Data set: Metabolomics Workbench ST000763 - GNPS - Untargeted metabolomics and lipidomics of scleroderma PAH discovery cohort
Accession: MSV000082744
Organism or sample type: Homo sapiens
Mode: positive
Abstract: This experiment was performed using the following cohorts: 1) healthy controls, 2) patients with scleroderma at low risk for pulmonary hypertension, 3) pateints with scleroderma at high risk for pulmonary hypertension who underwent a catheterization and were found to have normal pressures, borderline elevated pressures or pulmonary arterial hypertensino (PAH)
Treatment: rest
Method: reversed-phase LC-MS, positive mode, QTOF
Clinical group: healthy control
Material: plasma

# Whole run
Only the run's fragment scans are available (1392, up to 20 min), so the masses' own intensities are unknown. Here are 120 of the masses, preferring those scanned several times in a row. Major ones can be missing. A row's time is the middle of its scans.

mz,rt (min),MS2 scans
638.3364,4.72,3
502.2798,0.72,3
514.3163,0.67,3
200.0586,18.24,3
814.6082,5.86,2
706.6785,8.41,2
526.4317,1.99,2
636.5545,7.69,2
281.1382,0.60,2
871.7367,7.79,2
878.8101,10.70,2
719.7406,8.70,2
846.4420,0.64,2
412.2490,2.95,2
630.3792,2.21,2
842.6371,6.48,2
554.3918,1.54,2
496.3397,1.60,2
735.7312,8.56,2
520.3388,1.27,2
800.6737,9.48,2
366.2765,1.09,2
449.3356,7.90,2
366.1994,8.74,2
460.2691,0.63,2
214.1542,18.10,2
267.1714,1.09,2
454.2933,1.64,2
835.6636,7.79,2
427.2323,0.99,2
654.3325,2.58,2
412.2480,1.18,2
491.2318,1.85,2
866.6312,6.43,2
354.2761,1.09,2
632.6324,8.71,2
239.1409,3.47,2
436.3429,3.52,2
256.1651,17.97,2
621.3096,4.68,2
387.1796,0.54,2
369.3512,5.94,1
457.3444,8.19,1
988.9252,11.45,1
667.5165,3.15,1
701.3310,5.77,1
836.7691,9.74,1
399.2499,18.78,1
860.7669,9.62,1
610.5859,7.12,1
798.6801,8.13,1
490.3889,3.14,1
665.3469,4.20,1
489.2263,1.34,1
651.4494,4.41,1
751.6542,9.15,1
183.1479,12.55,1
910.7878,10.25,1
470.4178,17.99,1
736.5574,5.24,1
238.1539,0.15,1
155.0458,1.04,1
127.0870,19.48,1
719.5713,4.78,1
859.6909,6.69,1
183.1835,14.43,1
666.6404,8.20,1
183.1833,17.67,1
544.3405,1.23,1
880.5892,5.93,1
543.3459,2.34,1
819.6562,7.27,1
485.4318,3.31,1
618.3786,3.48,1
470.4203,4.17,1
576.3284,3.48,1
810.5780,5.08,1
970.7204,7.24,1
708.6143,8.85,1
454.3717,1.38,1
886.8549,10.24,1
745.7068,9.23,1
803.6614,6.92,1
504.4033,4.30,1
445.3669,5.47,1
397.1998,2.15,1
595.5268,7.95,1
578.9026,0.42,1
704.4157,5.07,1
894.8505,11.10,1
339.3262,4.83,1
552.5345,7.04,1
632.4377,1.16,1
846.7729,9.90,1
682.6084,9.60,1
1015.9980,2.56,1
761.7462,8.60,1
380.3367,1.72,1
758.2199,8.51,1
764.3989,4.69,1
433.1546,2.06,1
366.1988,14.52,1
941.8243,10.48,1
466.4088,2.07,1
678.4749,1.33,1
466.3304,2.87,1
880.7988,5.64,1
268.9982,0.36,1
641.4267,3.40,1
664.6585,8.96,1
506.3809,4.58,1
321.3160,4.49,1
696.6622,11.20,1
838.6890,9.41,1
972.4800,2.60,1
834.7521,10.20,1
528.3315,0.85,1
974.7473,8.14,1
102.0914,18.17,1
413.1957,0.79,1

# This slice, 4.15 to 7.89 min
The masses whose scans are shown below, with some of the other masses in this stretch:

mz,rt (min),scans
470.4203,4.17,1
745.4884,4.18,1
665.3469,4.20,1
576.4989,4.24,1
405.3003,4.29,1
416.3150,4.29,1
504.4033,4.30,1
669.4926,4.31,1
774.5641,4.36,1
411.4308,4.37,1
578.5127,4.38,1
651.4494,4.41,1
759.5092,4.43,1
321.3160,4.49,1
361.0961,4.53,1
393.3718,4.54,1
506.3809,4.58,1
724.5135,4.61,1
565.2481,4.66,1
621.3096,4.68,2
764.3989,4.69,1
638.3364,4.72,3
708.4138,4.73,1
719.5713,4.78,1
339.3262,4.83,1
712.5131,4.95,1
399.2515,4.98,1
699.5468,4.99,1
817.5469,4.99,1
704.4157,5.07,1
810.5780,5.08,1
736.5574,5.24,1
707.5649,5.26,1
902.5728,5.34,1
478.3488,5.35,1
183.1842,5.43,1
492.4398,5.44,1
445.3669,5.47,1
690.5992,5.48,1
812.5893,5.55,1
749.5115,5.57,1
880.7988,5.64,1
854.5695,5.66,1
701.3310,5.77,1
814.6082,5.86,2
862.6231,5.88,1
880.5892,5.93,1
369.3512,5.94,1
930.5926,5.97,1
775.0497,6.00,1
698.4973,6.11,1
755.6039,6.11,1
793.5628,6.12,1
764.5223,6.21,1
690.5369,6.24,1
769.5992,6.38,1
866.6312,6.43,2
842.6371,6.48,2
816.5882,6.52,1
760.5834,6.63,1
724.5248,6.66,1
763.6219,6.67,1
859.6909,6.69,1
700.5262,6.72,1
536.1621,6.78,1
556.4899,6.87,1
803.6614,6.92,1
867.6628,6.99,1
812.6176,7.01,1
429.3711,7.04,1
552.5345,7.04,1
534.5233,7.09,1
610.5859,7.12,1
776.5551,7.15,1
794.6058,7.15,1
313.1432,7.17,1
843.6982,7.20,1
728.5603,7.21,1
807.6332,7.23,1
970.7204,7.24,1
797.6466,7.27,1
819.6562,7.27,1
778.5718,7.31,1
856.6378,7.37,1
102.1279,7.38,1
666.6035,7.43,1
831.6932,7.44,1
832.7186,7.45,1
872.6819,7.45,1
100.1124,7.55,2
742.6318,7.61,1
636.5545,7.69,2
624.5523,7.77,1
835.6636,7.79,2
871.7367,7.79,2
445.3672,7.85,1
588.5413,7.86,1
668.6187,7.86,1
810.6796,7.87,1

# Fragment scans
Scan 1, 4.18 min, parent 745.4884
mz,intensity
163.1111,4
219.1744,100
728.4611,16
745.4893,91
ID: Neutral losses: NH3 to 728.4611. [M+NH4]+ of C44H61N3O6; best candidate, uncertain: CC(C)(C)c1cc(Cn2c(=O)n(Cc3cc(C(C)(C)C)c(O)c(C(C)(C)C)c3)c(=O)n(Cc3cc(C(C)(C)C)c(O)c(C(C)(C)C)c3)c2=O)ccc1O. (p = 0.67). Likely class: Benzene and substituted derivatives.
Candidates for C44H61N3O6 [M+NH4]+, with the chance of each: CC(C)(C)c1cc(Cn2c(=O)n(Cc3cc(C(C)(C)C)c(O)c(C(C)(C)C)c3)c(=O)n(Cc3cc(C(C)(C)C)c(O)c(C(C)(C)C)c3)c2=O)ccc1O: 0.67; not listed: 0.33

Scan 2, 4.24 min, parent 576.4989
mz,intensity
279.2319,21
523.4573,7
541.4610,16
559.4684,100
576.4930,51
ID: Neutral losses: H2O + NH3 to 541.4610. Candidate ion formulas, none certain: C36H66NO4+, score 0.69. The first would be C36H62O4 as [M+NH4]+.

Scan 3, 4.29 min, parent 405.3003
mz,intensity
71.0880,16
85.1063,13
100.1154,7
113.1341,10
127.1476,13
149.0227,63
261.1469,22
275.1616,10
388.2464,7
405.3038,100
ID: Ion C25H41O4+, likely [M+H]+ of C25H40O4; structure open. This scan alone may not settle the call. (p = 0.83).
Candidates for C25H40O4 [M+H]+, with the chance of each: CCCCCCCCCOC(=O)c1ccccc1C(=O)OCC(C)CC(C)(C)C: 0.07; CC(C)CCCCCCOC(=O)c1ccccc1C(=O)OCCCCCC(C)C: 0.06; 2-(15-methylhexadecoxycarbonyl)benzoic acid, CC(C)CCCCCCCCCCCCCCOC(=O)c1ccccc1C(=O)O: 0.03; 2-(14-methylhexadecoxycarbonyl)benzoic acid, CCC(C)CCCCCCCCCCCCCOC(=O)c1ccccc1C(=O)O: 0.03; 2-O-(6-methylheptyl) 1-O-nonyl benzene-1,2-dicarboxylate, CCCCCCCCCOC(=O)c1ccccc1C(=O)OCCCCCC(C)C: 0.03; not listed: 0.78

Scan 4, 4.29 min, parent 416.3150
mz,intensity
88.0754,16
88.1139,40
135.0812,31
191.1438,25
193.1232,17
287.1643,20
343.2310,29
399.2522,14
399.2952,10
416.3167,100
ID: Composition C26H42NO3+; not identified further. This scan alone may not settle the call.

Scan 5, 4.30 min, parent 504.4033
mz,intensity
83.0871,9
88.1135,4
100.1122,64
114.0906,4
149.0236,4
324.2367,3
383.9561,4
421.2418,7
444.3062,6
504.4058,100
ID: Tentative composition C31H54NO4+. This scan alone may not settle the call. (p = 0.81).
Candidates for C31H54NO4 [M]+, with the chance of each: CCCCC(C[N+]1(C)CCCCC1)OCCCCCCCCCCOCC1COc2ccccc2O1: 0.09; C[N+]1(CCCCCCOCCCCCCCCCCOCC2COc3ccccc3O2)CCCCC1: 0.03; not listed: 0.88

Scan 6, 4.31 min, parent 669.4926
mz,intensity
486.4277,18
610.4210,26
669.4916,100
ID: Neutral losses: C3H9N to 610.4210. Tentatively the lipid SM 30:1;O2 (C35H71N2O6P, [M+Na]+). (p = 0.53)

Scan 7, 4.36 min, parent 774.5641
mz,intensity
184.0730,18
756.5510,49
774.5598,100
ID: Probably PC 34:2;O, C42H80NO9P, as [M+H]+. (p = 0.75)

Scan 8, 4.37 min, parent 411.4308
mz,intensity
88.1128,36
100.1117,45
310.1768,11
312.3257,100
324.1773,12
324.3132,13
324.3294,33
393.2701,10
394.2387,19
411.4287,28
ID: Tentative composition C26H55N2O+. This scan alone may not settle the call. (p = 0.71).
Candidates for C26H55N2O [M]+, with the chance of each: dimethyl-[3-(octadecanoylamino)propyl]-propylazanium, CCCCCCCCCCCCCCCCCC(=O)NCCC[N+](C)(C)CCC: 0.07; diethyl-methyl-[3-(octadecanoylamino)propyl]azanium, CCCCCCCCCCCCCCCCCC(=O)NCCC[N+](C)(CC)CC: 0.06; not listed: 0.87

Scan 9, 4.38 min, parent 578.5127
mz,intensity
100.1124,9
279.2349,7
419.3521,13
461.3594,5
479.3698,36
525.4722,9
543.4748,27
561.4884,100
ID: Neutral losses: NH3 to 561.4884, H2O + NH3 to 543.4748. Ion C36H68NO4+, likely [M+NH4]+ of C36H64O4; structure open. (p = 0.80). Likely class: Fatty Acyls. This scan alone may not settle the call.
Candidates for C36H64O4 [M+NH4]+, with the chance of each: CCCCCCC1C=CC(CCCCCCCC(=O)O)C(C=CCCCCCCCC(=O)O)C1CCCCCC: 0.24; CCCCCC=CCC1C(CCCCCC)C=CC(CCCCCCCC(=O)O)C1CCCCCCCC(=O)O: 0.10; CCCCCC1C=CC(CCCCCCCCC(=O)O)C(C=CCCCCCCCCC(=O)O)C1CCCCC: 0.06; not listed: 0.60

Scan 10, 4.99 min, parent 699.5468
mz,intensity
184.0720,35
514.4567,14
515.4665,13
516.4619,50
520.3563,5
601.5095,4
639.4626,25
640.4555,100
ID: Tentative composition C39H76N2O6P+.

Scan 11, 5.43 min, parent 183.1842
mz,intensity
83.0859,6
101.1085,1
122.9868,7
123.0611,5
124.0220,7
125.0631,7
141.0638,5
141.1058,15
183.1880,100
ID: By mass alone: 83.0859 C6H11+.

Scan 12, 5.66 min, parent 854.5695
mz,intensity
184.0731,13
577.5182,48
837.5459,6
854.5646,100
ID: Formula only (level 4): ion C43H85NO13P+; adduct uncertain.

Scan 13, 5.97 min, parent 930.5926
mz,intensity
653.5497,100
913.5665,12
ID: Neutral losses: NH3 to 913.5665. Tentative composition C49H87NO13P+. The selected precursor is its M+2 isotope peak. (p = 0.51)

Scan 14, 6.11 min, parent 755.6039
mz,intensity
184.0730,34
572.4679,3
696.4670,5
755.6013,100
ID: Level 3: SM 38:3;O2 | C43H83N2O6P | [M+H]+.

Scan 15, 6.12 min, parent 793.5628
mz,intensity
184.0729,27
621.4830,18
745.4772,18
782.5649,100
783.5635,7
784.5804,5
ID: Elutes with scan 14, and together they fit one molecule, C43H83N2O6P, as [M+H]+ there and [M+K]+ here. So this ion is probably C43H83KN2O6P+.

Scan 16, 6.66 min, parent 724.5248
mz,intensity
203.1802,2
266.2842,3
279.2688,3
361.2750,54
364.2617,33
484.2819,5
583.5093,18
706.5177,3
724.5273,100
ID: Neutral losses: C2H8NO4P to 583.5093. Tentatively the lipid PE O-36:5 (C41H74NO7P, [M+H]+). (p = 0.59)

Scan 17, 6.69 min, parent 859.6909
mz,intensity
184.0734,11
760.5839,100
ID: Ion C48H96N2O8P+, likely [M+NH4]+ of C48H92NO8P; structure open. (p = 0.73)

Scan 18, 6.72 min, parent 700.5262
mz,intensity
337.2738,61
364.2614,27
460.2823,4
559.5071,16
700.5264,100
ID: Neutral losses: C2H8NO4P to 559.5071. Tentatively the lipid PE O-34:3 (C39H74NO7P, [M+H]+). (p = 0.58)

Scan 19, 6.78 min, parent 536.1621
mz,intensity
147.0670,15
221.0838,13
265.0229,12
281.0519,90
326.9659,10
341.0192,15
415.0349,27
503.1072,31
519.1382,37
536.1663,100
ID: Likely siloxane background ion. (p = 0.95)

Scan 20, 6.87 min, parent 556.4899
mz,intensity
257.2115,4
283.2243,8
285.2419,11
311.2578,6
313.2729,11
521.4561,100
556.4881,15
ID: Ion C33H66NO5+, likely [M+NH4]+ of C33H62O5; structure open. (p = 0.99) Likely class: Glycerolipids.

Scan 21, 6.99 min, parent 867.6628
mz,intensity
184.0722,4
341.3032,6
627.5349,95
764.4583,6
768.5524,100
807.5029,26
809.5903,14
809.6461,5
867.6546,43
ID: Tentative composition C49H92N2O8P+.

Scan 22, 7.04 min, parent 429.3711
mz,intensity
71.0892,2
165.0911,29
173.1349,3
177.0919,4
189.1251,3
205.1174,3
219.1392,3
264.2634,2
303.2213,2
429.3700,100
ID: Tentative composition C29H49O2+. (p = 0.76)

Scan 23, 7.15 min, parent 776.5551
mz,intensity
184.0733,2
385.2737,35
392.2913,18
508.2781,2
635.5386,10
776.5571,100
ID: Neutral losses: C2H8NO4P to 635.5386. Tentatively the lipid PE O-40:7 (C45H78NO7P, [M+H]+). (p = 0.51)

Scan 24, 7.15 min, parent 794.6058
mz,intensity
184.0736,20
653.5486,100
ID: Ion C46H85NO7P+, likely [M+H]+ of C46H84NO7P; structure open. (p = 0.84) Likely class: Glycerophospholipids.

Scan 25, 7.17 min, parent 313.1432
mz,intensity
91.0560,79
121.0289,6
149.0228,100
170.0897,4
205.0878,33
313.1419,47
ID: Composition C19H21O4+; not identified further. This scan alone may not settle the call.

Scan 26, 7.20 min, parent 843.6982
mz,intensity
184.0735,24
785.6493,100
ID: Tentatively the lipid PC O-40:3 (C48H92NO7P, [M+NH4]+). This scan alone may not settle the call. (p = 0.70)

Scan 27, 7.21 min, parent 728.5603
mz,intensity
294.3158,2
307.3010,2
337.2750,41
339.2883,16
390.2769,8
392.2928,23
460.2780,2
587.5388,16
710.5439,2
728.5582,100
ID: [M+H]+ of PE O-36:3, C41H78NO7P. (p = 0.97)

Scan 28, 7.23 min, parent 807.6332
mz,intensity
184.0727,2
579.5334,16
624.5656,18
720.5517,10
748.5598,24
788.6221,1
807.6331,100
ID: Neutral losses: C3H9N to 748.5598. Probably SM 40:2;O2, C45H89N2O6P, as [M+Na]+. This scan alone may not settle the call. (p = 0.90)

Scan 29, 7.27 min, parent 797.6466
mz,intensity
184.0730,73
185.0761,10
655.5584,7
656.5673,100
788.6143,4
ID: Probably SM 41:3;O2, C46H89N2O6P, as [M+H]+. (p = 0.89)

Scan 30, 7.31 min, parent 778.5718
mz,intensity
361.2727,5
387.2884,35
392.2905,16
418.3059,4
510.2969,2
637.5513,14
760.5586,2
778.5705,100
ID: Neutral losses: C2H8NO4P to 637.5513. Tentatively the lipid PE O-40:6 (C45H80NO7P, [M+H]+). (p = 0.55)

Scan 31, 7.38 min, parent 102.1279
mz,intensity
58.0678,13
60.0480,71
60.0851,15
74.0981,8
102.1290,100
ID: Tentative composition C6H16N+.

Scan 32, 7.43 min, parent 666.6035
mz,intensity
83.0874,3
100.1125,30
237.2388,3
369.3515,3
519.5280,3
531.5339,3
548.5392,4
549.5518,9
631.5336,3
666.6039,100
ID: Tentative composition C41H80NO5+. This scan alone may not settle the call. (p = 0.73)

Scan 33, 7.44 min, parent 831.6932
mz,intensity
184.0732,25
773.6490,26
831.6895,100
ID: Ion C47H96N2O7P+, likely [M+H]+ of C47H95N2O7P; structure open. This scan alone may not settle the call. (p = 0.73)

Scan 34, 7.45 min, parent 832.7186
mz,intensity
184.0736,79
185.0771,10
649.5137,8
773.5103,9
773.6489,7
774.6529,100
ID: Ion C48H99NO7P+, likely [M+H]+ of C48H98NO7P; structure open. (p = 0.92) Likely class: Glycerophospholipids.

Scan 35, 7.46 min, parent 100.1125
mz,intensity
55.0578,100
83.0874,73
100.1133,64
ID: Neutral losses: NH3 to 83.0874. Composition C6H14N+; not identified further.

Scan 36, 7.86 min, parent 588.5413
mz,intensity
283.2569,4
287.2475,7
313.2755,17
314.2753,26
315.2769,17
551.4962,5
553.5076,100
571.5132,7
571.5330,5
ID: Neutral losses: H2O + NH3 to 553.5076. Candidate ion formulas, none certain: C37H70N3O2+, score 0.36.

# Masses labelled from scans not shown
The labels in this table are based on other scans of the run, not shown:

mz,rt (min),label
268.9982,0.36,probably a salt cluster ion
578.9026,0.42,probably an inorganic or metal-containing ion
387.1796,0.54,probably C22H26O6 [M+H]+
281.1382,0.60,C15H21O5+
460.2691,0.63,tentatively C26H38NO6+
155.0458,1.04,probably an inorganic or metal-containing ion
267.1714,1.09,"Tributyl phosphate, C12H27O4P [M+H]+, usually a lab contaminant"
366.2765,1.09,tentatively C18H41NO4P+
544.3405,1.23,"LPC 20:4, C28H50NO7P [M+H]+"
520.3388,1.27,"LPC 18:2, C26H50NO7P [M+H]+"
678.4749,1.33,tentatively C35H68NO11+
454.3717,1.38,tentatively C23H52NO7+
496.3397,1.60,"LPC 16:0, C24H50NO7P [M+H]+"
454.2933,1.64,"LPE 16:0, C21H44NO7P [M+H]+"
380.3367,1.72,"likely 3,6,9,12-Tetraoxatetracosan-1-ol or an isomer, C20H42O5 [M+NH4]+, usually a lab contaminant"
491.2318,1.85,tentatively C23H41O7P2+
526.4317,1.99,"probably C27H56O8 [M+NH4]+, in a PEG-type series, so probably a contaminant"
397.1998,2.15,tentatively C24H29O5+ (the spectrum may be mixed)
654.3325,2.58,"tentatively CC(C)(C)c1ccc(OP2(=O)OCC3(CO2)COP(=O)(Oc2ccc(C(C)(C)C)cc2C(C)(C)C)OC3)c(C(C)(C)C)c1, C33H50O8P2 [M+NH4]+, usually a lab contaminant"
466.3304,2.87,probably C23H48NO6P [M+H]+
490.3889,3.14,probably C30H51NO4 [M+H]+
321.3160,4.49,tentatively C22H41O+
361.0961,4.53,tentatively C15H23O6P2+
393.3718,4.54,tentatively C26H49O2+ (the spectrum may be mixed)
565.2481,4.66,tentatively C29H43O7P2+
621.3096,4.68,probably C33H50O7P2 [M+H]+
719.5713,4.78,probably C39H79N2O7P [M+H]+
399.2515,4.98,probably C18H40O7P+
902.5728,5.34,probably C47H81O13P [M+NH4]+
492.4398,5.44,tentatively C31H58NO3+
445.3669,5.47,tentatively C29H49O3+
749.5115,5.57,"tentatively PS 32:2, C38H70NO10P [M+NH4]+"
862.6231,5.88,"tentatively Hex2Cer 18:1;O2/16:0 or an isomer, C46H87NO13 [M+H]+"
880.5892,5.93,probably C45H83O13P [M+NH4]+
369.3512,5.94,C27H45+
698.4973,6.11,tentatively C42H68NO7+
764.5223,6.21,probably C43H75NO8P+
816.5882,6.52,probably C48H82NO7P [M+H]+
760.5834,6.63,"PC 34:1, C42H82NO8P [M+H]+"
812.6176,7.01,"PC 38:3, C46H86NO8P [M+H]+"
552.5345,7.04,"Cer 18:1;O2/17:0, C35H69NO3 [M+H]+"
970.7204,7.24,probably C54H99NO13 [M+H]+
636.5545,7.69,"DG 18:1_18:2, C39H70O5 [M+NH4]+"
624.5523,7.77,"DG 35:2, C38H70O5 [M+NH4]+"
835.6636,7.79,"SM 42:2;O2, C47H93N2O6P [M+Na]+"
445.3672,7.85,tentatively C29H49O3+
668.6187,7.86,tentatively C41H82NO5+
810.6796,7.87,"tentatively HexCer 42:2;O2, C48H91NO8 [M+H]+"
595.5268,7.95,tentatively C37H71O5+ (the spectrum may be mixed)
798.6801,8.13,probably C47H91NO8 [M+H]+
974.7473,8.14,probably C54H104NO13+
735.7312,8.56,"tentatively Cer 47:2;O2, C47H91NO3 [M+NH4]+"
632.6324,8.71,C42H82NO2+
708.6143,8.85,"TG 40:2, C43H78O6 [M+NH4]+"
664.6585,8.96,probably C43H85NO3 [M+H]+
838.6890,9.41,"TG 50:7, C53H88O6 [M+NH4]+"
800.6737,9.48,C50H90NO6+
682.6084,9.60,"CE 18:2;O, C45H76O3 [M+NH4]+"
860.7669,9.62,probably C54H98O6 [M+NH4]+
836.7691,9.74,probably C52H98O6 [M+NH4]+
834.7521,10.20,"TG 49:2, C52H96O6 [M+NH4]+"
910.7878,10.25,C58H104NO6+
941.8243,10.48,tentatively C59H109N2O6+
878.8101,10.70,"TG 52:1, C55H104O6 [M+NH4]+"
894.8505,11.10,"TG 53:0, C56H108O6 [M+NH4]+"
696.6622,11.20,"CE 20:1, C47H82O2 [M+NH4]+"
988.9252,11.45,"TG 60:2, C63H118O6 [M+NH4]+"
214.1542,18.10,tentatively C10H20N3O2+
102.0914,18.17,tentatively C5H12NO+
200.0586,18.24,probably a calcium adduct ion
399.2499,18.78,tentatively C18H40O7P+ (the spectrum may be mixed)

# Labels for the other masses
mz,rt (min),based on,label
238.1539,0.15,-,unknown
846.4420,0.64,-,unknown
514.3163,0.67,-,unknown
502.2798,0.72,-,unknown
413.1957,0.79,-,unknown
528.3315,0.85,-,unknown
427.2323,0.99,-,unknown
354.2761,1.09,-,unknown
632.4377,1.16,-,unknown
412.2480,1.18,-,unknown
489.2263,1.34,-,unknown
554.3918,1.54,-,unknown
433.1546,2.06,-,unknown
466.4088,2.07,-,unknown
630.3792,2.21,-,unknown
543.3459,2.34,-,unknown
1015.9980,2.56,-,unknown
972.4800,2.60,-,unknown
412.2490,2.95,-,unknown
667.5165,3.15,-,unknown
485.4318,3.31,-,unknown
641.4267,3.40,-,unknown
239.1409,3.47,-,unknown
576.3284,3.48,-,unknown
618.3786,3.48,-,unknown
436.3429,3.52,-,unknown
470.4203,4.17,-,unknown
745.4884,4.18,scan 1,"tentatively CC(C)(C)c1cc(Cn2c(=O)n(Cc3cc(C(C)(C)C)c(O)c(C(C)(C)C)c3)c(=O)n(Cc3cc(C(C)(C)C)c(O)c(C(C)(C)C)c3)c2=O)ccc1O, C44H61N3O6 [M+NH4]+, usually a lab contaminant"
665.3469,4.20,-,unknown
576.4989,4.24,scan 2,unknown
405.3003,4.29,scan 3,probably C25H40O4 [M+H]+
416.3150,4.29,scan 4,probably C26H42NO3+
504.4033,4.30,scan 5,tentatively C31H54NO4+
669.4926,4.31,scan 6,"tentatively SM 30:1;O2, C35H71N2O6P [M+Na]+"
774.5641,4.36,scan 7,"likely PC 34:2;O, C42H80NO9P [M+H]+"
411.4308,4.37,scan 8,tentatively C26H55N2O+
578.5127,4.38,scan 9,probably C36H64O4 [M+NH4]+
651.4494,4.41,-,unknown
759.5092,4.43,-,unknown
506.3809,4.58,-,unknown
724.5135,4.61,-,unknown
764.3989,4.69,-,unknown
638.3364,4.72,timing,probably [M+NH4]+ of the molecule that gives 621.3096 (C33H50O7P2)
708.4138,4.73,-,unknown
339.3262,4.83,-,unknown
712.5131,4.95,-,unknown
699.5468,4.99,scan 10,tentatively C39H76N2O6P+
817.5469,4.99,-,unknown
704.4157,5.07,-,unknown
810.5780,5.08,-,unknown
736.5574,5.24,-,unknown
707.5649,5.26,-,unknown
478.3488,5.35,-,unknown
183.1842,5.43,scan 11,unknown
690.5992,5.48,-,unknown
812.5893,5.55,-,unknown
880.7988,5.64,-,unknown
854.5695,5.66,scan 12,C43H85NO13P+
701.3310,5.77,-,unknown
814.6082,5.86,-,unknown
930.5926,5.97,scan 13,perhaps an isotope peak of C49H87NO13P+
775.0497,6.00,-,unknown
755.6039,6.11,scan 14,"SM 38:3;O2, C43H83N2O6P [M+H]+"
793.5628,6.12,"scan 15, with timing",probably [M+K]+ of the molecule that gives 755.6039 (SM 38:3;O2)
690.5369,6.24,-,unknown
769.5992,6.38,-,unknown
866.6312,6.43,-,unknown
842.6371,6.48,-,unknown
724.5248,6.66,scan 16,"tentatively PE O-36:5, C41H74NO7P [M+H]+"
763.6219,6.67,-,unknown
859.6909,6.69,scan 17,probably C48H92NO8P [M+NH4]+
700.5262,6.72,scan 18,"tentatively PE O-34:3, C39H74NO7P [M+H]+"
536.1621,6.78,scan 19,probably a siloxane background ion
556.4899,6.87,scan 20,probably C33H62O5 [M+NH4]+
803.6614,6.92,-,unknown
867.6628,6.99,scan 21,tentatively C49H92N2O8P+
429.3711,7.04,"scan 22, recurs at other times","tentatively C29H49O2+ (perhaps background, or a peak's tail)"
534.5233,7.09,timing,probably [M+H-H2O]+ of the molecule that gives 552.5345 (Cer 18:1;O2/17:0)
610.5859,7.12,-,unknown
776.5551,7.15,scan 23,"tentatively PE O-40:7, C45H78NO7P [M+H]+"
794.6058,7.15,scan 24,probably C46H84NO7P [M+H]+
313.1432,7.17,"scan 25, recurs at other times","probably C19H21O4+ (perhaps background, or a peak's tail)"
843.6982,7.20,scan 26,"tentatively PC O-40:3, C48H92NO7P [M+NH4]+"
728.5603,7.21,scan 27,"PE O-36:3, C41H78NO7P [M+H]+"
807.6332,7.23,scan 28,"likely SM 40:2;O2, C45H89N2O6P [M+Na]+"
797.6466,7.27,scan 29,"likely SM 41:3;O2, C46H89N2O6P [M+H]+"
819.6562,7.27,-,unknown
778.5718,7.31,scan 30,"tentatively PE O-40:6, C45H80NO7P [M+H]+"
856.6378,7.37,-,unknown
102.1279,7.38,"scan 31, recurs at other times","tentatively C6H16N+ (perhaps background, or a peak's tail)"
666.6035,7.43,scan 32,tentatively C41H80NO5+
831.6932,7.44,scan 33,probably C47H95N2O7P [M+H]+
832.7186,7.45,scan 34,probably C48H98NO7P [M+H]+
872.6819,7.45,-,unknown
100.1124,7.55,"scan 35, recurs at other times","probably C6H14N+ (perhaps background, or a peak's tail)"
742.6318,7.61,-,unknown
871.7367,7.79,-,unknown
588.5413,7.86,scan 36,unknown
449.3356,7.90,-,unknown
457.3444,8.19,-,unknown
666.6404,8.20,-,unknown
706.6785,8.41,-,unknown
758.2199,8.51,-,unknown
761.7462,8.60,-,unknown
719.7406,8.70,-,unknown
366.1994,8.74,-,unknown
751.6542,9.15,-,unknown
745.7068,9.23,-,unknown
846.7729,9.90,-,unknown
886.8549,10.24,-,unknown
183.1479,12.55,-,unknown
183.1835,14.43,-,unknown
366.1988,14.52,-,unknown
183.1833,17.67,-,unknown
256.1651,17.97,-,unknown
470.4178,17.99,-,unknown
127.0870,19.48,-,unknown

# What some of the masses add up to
- At 4.68 min, 2 masses probably come from one molecule, C33H50O7P2: 621.3096 [M+H]+ and 638.3364 [M+NH4]+.
- At 6.11 min, 2 masses probably come from one molecule, SM 38:3;O2 (C43H83N2O6P): 755.6039 [M+H]+ and 793.5628 [M+K]+.
- At 7.04 min, 2 masses probably come from one molecule, Cer 18:1;O2/17:0 (C35H69NO3): 552.5345 [M+H]+ and 534.5233 [M+H-H2O]+.